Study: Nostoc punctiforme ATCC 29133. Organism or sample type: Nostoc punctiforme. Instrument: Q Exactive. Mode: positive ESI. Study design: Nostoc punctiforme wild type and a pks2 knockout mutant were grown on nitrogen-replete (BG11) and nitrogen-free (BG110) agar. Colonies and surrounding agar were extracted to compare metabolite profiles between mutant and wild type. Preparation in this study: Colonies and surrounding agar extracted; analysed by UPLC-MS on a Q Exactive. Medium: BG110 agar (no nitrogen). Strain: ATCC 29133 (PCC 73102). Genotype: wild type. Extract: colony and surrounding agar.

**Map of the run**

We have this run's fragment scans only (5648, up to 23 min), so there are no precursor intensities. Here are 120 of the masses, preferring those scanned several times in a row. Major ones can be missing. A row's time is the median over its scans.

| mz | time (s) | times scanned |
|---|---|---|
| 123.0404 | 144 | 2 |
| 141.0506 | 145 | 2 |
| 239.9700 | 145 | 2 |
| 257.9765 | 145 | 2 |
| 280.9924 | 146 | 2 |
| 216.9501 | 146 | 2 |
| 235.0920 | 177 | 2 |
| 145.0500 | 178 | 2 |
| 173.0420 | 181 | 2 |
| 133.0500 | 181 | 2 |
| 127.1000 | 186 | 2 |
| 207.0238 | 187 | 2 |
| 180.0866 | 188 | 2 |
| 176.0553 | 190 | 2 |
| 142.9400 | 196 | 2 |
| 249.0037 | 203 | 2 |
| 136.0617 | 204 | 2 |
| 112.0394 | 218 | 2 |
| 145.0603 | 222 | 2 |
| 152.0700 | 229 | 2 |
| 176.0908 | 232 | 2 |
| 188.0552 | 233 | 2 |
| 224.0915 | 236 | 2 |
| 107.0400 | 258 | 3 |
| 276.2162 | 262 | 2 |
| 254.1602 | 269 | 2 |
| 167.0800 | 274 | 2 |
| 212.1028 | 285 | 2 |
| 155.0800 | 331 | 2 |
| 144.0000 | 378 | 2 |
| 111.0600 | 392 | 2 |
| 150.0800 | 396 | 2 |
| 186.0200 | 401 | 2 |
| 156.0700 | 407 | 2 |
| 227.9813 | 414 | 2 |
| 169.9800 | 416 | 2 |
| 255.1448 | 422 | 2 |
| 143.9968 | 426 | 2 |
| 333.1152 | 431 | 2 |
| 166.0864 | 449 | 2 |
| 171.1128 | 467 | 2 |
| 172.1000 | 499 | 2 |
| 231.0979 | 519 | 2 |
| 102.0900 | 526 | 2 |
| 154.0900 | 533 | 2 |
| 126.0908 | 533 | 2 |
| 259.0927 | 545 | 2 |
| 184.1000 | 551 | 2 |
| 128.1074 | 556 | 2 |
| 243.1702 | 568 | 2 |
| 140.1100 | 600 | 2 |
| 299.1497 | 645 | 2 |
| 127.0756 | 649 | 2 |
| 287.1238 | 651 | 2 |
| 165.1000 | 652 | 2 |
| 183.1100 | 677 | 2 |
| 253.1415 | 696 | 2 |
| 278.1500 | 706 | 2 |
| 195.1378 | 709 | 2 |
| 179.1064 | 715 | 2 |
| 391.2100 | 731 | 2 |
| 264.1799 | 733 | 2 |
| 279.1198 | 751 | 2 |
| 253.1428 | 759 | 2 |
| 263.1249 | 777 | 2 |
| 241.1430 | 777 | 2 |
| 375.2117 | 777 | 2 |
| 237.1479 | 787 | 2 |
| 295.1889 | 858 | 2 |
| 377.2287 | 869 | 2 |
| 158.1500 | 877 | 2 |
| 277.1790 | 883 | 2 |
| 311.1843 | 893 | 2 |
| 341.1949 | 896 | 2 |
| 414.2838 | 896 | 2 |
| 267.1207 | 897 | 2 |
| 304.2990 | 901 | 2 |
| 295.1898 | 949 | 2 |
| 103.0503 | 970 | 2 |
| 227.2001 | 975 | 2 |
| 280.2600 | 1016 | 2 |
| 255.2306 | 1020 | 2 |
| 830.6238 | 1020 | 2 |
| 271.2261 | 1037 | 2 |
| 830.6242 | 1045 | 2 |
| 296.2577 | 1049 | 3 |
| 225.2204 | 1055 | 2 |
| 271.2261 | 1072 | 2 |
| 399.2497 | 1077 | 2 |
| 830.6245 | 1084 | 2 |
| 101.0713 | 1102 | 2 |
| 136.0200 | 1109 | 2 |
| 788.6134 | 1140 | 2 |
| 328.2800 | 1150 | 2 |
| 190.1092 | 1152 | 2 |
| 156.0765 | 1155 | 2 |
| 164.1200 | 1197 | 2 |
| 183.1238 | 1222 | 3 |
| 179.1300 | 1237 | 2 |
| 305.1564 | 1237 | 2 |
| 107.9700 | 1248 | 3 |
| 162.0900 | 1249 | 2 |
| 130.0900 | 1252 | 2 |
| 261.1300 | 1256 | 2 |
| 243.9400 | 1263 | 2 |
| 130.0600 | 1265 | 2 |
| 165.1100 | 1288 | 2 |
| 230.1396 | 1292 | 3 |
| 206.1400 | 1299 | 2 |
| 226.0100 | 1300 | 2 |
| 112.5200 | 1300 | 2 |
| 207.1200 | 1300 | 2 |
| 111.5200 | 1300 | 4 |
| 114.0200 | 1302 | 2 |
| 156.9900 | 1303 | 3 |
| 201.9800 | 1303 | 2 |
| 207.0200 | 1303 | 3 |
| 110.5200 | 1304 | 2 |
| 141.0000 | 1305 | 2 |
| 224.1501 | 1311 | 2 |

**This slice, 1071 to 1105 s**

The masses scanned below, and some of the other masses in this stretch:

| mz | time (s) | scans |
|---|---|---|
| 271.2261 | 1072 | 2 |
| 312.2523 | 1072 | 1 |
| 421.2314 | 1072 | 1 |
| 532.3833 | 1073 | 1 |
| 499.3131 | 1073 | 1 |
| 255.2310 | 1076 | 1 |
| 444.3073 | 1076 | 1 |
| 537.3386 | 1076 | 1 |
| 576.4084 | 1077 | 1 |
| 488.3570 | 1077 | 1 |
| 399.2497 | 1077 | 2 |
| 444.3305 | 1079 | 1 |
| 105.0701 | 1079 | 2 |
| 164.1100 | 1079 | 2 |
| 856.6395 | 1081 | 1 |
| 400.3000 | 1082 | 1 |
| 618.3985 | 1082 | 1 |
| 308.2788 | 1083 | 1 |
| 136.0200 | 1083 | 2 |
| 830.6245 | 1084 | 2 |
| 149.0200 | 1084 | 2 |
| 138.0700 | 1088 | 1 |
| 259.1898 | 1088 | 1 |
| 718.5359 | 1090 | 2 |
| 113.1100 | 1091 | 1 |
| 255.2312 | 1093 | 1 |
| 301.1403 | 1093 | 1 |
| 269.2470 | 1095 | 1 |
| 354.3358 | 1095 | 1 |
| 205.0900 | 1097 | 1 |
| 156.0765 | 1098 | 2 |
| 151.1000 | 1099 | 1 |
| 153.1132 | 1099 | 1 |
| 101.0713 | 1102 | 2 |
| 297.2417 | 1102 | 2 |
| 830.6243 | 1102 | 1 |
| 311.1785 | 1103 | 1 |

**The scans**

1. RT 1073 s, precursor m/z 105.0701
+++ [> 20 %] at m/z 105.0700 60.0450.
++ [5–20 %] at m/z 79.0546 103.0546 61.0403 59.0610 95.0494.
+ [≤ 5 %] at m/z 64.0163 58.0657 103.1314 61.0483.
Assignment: Fragments with one fitting formula: 103.0546 C8H7+, 79.0546 C6H7+. Formula: undetermined. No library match.

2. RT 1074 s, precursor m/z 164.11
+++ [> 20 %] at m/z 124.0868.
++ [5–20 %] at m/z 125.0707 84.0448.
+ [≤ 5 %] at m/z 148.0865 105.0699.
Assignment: Formula: undetermined. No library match.

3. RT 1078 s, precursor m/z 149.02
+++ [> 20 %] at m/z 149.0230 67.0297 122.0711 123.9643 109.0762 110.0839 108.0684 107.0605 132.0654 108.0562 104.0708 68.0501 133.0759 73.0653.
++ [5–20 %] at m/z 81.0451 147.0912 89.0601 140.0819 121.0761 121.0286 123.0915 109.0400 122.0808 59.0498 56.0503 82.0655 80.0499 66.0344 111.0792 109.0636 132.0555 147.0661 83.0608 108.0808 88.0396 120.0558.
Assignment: Formula: undetermined. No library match.

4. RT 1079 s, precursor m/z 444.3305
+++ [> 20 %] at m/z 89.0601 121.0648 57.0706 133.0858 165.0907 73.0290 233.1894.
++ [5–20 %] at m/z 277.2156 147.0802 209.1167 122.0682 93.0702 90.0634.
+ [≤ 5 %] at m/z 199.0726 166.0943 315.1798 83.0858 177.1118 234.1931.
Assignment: Fragments with one fitting formula: 121.0648 C8H9O+, 93.0702 C7H9+, 89.0601 C4H9O2+, 73.0290 C3H5O2+, 57.0706 C4H9+. Formula: undetermined. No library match.

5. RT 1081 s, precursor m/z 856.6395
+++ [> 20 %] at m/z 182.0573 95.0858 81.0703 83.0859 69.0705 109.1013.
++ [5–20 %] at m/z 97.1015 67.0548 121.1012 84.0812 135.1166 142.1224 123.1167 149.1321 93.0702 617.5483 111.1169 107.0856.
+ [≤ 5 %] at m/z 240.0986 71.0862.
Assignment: Fragments with one fitting formula: 135.1166 C10H15+, 123.1167 C9H15+, 121.1012 C9H13+, 111.1169 C8H15+, 109.1013 C8H13+, 107.0856 C8H11+, 97.1015 C7H13+, 95.0858 C7H11+, 93.0702 C7H9+, 84.0812 C5H10N+, 83.0859 C6H11+, 81.0703 C6H9+, 69.0705 C5H9+, 67.0548 C5H7+. Formula: undetermined. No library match.

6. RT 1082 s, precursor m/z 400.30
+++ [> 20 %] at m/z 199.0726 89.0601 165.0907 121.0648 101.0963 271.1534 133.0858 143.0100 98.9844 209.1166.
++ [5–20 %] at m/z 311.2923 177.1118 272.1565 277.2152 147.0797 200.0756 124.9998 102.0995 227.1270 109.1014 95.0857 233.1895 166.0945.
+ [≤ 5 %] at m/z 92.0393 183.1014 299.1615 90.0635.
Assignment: Fragments with one fitting formula: 109.1014 C8H13+, 101.0963 C6H13O+, 95.0857 C7H11+, 89.0601 C4H9O2+. Formula: undetermined. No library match.

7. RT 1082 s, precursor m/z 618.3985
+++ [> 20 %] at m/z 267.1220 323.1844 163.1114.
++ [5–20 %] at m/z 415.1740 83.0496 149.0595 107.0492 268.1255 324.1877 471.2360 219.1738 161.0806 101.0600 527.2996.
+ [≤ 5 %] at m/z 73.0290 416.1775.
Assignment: Fragments with one fitting formula: 107.0492 C7H7O+, 101.0600 C5H9O2+, 83.0496 C5H7O+. Formula: undetermined. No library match.

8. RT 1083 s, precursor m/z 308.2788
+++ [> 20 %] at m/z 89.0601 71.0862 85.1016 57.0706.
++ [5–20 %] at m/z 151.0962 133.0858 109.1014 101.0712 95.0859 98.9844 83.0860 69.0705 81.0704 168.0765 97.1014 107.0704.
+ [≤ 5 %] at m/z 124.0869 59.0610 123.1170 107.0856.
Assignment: Fragments with one fitting formula: 107.0704 C4H11O3+, 101.0712 C4H9N2O+, 97.1014 C7H13+, 95.0859 C7H11+, 89.0601 C4H9O2+, 85.1016 C6H13+, 83.0860 C6H11+, 81.0704 C6H9+, 71.0862 C5H11+, 69.0705 C5H9+, 57.0706 C4H9+. Formula: undetermined. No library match.

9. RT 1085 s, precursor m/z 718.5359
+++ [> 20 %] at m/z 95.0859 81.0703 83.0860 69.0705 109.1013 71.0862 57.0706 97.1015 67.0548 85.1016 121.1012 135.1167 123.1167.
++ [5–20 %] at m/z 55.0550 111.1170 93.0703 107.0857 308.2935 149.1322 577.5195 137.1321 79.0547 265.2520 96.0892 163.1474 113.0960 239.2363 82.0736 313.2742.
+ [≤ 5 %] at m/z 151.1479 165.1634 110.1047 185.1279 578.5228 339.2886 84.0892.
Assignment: Lipid PE 16:0_18:1 (C39H76NO8P, [M+H]+), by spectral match. Class: phosphatidylethanolamine.
Assigned peaks:
- m/z 577.5195 C37H69O4+ (C2H8NO4P lost)
- m/z 313.2742 C19H37O3+
- m/z 165.1634 C12H21+
- m/z 151.1479 C11H19+
- m/z 149.1322 C11H17+
- m/z 137.1321 C10H17+
- m/z 135.1167 C10H15+
- m/z 123.1167 C9H15+
- m/z 121.1012 C9H13+
- m/z 113.0960 C7H13O+
- m/z 111.1170 C8H15+
- m/z 109.1013 C8H13+
- m/z 107.0857 C8H11+
- m/z 97.1015 C7H13+
- m/z 95.0859 C7H11+
- m/z 93.0703 C7H9+
- m/z 85.1016 C6H13+
- m/z 83.0860 C6H11+
- m/z 81.0703 C6H9+
- m/z 79.0547 C6H7+
- m/z 71.0862 C5H11+
- m/z 69.0705 C5H9+
- m/z 67.0548 C5H7+
- m/z 57.0706 C4H9+
- m/z 55.0550 C4H7+

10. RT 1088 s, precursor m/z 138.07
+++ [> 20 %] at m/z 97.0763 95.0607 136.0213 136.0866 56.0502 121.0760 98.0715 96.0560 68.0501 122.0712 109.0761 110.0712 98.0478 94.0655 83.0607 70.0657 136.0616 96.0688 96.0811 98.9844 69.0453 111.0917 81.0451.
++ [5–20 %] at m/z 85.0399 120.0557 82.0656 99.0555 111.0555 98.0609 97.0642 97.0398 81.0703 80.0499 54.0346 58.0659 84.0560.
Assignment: Fragments with one fitting formula: 58.0659 C3H8N+. Formula: undetermined. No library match.

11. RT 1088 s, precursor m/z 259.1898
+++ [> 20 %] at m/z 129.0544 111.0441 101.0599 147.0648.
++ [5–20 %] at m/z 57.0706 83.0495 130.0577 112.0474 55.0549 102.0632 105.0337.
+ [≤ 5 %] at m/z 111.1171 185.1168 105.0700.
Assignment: [M+H]+, C14H26O4, CCCCOC(=O)CCCCC(=O)OCCCC, dibutyladipate [level 2] Stereochemistry is not determined.
Assigned peaks:
- m/z 185.1168 C10H17O3+ from *C(=O)CCCCC(=O)OCCCC
- m/z 147.0648 C6H11O4+ (C8H16 lost)
- m/z 129.0544 C6H9O3+ (C8H18O lost)
- m/z 111.0441 C6H7O2+
- m/z 105.0337 C7H5O+
- m/z 101.0599 C5H9O2+ from *C(=O)OCCCC
- m/z 83.0495 C5H7O+ (C9H20O3 lost)
- m/z 57.0706 C4H9+ from *CCCC
- m/z 55.0549 C4H7+

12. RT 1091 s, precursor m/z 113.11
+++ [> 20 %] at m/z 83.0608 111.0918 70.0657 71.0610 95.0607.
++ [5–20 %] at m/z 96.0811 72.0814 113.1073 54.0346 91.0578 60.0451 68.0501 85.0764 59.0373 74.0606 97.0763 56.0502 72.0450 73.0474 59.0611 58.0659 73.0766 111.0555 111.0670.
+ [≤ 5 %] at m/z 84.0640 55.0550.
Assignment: Fragments with one fitting formula: 59.0611 C2H7N2+, 58.0659 C3H8N+, 56.0502 C3H6N+, 54.0346 C3H4N+. Formula: undetermined. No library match.

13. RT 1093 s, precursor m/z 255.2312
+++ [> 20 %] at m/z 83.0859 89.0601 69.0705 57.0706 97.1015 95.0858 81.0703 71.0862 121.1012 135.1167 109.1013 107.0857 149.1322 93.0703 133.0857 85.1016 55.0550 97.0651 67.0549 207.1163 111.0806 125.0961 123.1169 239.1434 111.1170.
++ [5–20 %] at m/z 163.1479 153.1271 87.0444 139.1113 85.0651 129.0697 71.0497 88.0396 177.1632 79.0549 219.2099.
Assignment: FA 16:1, C16H30O2, [M+H]+ (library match). (fatty acid).
Assigned peaks:
- m/z 177.1632 C13H21+
- m/z 153.1271 C10H17O+ (C6H14O lost)
- m/z 139.1113 C9H15O+ (C7H16O lost)
- m/z 135.1167 C10H15+
- m/z 125.0961 C8H13O+ (C8H18O lost)
- m/z 123.1169 C9H15+ (C7H16O2 lost)
- m/z 121.1012 C9H13+
- m/z 111.1170 C8H15+ (C8H16O2 lost)
- m/z 111.0806 C7H11O+ (C9H20O lost)
- m/z 109.1013 C8H13+ (C8H18O2 lost)
- m/z 107.0857 C8H11+
- m/z 97.1015 C7H13+ (C9H18O2 lost)
- m/z 97.0651 C6H9O+ (C10H22O lost)
- m/z 95.0858 C7H11+ (C9H20O2 lost)
- m/z 93.0703 C7H9+
- m/z 85.1016 C6H13+ (C10H18O2 lost)
- m/z 85.0651 C5H9O+ (C11H22O lost)
- m/z 83.0859 C6H11+ (C10H20O2 lost)
- m/z 81.0703 C6H9+ (C10H22O2 lost)
- m/z 79.0549 C6H7+
- m/z 71.0862 C5H11+ (C11H20O2 lost)
- m/z 71.0497 C4H7O+ (C12H24O lost)
- m/z 69.0705 C5H9+ (C11H22O2 lost)
- m/z 67.0549 C5H7+ (C11H24O2 lost)
- m/z 57.0706 C4H9+ (C12H22O2 lost)
- m/z 55.0550 C4H7+

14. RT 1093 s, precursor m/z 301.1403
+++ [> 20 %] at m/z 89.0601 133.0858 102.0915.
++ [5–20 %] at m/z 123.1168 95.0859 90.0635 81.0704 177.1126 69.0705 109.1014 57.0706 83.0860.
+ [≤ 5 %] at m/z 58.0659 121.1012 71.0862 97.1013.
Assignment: Fragments with one fitting formula: 123.1168 C9H15+, 109.1014 C8H13+, 102.0915 C5H12NO+, 95.0859 C7H11+, 89.0601 C4H9O2+, 83.0860 C6H11+, 81.0704 C6H9+, 69.0705 C5H9+, 57.0706 C4H9+. Formula: undetermined. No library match.

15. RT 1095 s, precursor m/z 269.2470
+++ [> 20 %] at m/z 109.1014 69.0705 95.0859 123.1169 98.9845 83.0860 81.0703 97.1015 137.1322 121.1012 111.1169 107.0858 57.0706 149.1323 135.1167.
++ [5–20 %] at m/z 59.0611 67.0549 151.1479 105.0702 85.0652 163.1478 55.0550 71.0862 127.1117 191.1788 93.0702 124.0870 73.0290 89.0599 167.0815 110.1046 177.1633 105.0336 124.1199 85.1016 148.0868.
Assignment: Fragments with one fitting formula: 151.1479 C11H19+, 137.1322 C10H17+, 123.1169 C9H15+, 111.1169 C8H15+, 109.1014 C8H13+, 97.1015 C7H13+, 95.0859 C7H11+, 89.0599 C4H9O2+, 85.1016 C6H13+, 85.0652 C5H9O+, 83.0860 C6H11+, 81.0703 C6H9+, 73.0290 C3H5O2+, 71.0862 C5H11+, 69.0705 C5H9+, 67.0549 C5H7+, 59.0611 C2H7N2+, 57.0706 C4H9+, 55.0550 C4H7+. Formula: undetermined. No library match.

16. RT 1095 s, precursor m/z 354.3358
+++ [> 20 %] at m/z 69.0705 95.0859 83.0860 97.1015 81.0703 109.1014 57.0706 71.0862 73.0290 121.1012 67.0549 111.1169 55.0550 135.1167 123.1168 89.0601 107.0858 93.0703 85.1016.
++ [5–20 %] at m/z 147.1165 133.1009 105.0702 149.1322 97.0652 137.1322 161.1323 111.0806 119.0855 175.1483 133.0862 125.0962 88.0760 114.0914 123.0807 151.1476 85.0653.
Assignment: Fragments with one fitting formula: 149.1322 C11H17+, 147.1165 C11H15+, 137.1322 C10H17+, 135.1167 C10H15+, 133.1009 C10H13+, 133.0862 C6H13O3+, 125.0962 C8H13O+, 123.1168 C9H15+, 123.0807 C8H11O+, 121.1012 C9H13+, 119.0855 C9H11+, 114.0914 C6H12NO+, 111.1169 C8H15+, 111.0806 C7H11O+, 109.1014 C8H13+, 107.0858 C8H11+, 105.0702 C8H9+, 97.1015 C7H13+, 97.0652 C6H9O+, 95.0859 C7H11+, 93.0703 C7H9+, 89.0601 C4H9O2+, 88.0760 C4H10NO+, 85.1016 C6H13+, 85.0653 C5H9O+, 83.0860 C6H11+, 81.0703 C6H9+, 73.0290 C3H5O2+, 71.0862 C5H11+, 69.0705 C5H9+, 67.0549 C5H7+, 57.0706 C4H9+, 55.0550 C4H7+. Formula: undetermined. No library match.

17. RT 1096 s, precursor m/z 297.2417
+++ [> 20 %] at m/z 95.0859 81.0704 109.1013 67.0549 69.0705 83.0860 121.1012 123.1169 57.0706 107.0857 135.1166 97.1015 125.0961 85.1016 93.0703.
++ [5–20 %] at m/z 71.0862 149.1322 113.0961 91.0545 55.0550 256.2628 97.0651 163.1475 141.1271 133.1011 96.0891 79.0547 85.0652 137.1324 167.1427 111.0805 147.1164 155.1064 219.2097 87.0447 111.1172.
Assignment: Lipid FA 18:2;O (C18H32O3, [M+H]+), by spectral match. Compound class: fatty acid.
Assigned peaks:
- m/z 163.1475 C12H19+ (C6H14O3 lost)
- m/z 149.1322 C11H17+ (C7H16O3 lost)
- m/z 147.1164 C11H15+
- m/z 137.1324 C10H17+ (C8H16O3 lost)
- m/z 135.1166 C10H15+ (C8H18O3 lost)
- m/z 133.1011 C10H13+
- m/z 125.0961 C8H13O+ (C10H20O2 lost)
- m/z 123.1169 C9H15+ (C9H18O3 lost)
- m/z 121.1012 C9H13+ (C9H20O3 lost)
- m/z 111.1172 C8H15+ (C10H18O3 lost)
- m/z 111.0805 C7H11O+ (C11H22O2 lost)
- m/z 109.1013 C8H13+ (C10H20O3 lost)
- m/z 107.0857 C8H11+ (C10H22O3 lost)
- m/z 97.1015 C7H13+
- m/z 97.0651 C6H9O+
- m/z 95.0859 C7H11+
- m/z 93.0703 C7H9+
- m/z 91.0545 C7H7+
- m/z 85.1016 C6H13+
- m/z 85.0652 C5H9O+
- m/z 83.0860 C6H11+
- m/z 81.0704 C6H9+
- m/z 79.0547 C6H7+
- m/z 71.0862 C5H11+
- m/z 69.0705 C5H9+
- m/z 67.0549 C5H7+
- m/z 57.0706 C4H9+
- m/z 55.0550 C4H7+

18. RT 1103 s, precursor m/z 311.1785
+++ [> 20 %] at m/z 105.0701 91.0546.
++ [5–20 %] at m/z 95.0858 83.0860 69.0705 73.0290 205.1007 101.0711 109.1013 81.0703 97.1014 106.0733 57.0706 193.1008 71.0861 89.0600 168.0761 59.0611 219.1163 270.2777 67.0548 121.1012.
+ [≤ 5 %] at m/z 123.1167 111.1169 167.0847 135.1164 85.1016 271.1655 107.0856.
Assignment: Fragments with one fitting formula: 121.1012 C9H13+, 109.1013 C8H13+, 105.0701 C8H9+, 101.0711 C4H9N2O+, 97.1014 C7H13+, 95.0858 C7H11+, 91.0546 C7H7+, 89.0600 C4H9O2+, 83.0860 C6H11+, 81.0703 C6H9+, 73.0290 C3H5O2+, 71.0861 C5H11+, 69.0705 C5H9+, 67.0548 C5H7+, 59.0611 C2H7N2+, 57.0706 C4H9+. Formula: undetermined. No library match.

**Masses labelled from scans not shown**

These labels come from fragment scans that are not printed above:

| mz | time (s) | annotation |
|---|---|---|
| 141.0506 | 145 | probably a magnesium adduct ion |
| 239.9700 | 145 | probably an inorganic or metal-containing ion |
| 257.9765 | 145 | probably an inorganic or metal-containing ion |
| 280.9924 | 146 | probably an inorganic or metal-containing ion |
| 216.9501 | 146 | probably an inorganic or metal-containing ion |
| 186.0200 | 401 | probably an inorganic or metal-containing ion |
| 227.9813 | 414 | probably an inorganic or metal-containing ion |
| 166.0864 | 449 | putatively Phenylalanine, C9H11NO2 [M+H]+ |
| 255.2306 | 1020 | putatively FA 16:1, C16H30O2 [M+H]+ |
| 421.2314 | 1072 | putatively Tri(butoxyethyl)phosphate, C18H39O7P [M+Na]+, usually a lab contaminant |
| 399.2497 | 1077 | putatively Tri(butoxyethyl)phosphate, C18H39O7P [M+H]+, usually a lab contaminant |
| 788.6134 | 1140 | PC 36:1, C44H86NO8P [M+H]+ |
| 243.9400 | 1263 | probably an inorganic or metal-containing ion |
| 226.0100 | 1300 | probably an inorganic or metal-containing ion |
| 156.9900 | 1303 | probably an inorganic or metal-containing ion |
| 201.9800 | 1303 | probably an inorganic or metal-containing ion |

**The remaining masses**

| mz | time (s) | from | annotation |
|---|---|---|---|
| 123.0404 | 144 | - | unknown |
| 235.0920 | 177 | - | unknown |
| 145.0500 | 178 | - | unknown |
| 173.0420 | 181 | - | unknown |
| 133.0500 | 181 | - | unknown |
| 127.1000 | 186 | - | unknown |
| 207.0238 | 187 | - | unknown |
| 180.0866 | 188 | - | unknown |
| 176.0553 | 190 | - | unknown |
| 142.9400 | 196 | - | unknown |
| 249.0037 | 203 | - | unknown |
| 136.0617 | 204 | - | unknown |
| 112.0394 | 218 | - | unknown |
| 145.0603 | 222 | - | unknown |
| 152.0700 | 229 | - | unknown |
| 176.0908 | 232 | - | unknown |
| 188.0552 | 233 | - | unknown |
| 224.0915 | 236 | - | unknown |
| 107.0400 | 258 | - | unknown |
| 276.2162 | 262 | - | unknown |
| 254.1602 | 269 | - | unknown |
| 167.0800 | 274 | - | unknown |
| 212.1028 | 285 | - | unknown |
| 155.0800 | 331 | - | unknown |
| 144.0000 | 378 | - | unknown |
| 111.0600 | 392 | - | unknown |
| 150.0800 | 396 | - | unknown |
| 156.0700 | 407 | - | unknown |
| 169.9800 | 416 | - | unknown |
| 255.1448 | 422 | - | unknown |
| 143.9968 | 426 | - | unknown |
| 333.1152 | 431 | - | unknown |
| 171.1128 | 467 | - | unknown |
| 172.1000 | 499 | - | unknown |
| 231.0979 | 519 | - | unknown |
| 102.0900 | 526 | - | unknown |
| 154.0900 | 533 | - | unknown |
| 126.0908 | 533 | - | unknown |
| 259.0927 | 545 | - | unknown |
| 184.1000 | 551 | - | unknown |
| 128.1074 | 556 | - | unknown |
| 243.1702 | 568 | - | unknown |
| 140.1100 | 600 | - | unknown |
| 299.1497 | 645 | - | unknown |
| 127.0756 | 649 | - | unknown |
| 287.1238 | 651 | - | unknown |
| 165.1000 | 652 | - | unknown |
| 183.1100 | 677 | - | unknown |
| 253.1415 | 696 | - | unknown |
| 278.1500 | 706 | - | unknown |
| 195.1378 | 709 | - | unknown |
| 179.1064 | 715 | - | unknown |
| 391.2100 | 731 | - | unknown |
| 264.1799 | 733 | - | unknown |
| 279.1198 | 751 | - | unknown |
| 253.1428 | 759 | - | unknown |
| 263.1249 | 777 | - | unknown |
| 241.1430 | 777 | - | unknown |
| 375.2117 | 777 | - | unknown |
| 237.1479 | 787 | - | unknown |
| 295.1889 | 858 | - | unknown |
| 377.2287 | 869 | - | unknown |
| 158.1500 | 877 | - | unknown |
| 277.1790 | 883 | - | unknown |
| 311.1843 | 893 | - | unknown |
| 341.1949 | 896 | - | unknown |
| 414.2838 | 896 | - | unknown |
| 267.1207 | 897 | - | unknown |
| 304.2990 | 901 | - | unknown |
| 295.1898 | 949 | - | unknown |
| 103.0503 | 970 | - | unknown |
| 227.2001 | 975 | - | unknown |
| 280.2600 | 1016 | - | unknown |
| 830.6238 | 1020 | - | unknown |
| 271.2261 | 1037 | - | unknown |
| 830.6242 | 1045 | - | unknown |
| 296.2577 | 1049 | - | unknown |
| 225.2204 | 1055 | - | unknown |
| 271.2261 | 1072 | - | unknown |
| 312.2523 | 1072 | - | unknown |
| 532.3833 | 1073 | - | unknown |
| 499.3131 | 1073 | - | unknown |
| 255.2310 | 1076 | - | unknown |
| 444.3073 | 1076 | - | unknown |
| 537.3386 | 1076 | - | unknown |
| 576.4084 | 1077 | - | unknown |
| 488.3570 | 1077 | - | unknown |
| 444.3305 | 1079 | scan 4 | unknown |
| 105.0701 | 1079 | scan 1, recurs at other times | unknown (perhaps background, or a peak's tail) |
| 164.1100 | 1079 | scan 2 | unknown |
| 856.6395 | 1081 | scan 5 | unknown |
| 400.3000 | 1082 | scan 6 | unknown |
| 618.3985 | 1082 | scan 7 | unknown |
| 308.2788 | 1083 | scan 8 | unknown |
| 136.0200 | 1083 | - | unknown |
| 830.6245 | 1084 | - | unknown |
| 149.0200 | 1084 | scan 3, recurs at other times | unknown (perhaps background, or a peak's tail) |
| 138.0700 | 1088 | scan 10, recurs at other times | unknown (perhaps background, or a peak's tail) |
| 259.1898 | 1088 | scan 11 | putatively dibutyladipate, C14H26O4 [M+H]+, usually a lab contaminant |
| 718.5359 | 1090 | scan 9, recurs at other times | putatively PE 16:0_18:1, C39H76NO8P [M+H]+ (perhaps background, or a peak's tail) |
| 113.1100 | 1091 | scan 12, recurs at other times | unknown (perhaps background, or a peak's tail) |
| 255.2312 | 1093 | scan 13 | putatively FA 16:1, C16H30O2 [M+H]+ |
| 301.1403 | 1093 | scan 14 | unknown |
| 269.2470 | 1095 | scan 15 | unknown |
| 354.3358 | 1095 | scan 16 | unknown |
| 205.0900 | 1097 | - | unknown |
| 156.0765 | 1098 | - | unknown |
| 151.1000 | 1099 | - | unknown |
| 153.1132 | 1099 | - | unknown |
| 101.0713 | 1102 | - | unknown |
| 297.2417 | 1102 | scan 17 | putatively FA 18:2;O, C18H32O3 [M+H]+ |
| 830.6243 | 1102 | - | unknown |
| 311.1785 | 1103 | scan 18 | unknown |
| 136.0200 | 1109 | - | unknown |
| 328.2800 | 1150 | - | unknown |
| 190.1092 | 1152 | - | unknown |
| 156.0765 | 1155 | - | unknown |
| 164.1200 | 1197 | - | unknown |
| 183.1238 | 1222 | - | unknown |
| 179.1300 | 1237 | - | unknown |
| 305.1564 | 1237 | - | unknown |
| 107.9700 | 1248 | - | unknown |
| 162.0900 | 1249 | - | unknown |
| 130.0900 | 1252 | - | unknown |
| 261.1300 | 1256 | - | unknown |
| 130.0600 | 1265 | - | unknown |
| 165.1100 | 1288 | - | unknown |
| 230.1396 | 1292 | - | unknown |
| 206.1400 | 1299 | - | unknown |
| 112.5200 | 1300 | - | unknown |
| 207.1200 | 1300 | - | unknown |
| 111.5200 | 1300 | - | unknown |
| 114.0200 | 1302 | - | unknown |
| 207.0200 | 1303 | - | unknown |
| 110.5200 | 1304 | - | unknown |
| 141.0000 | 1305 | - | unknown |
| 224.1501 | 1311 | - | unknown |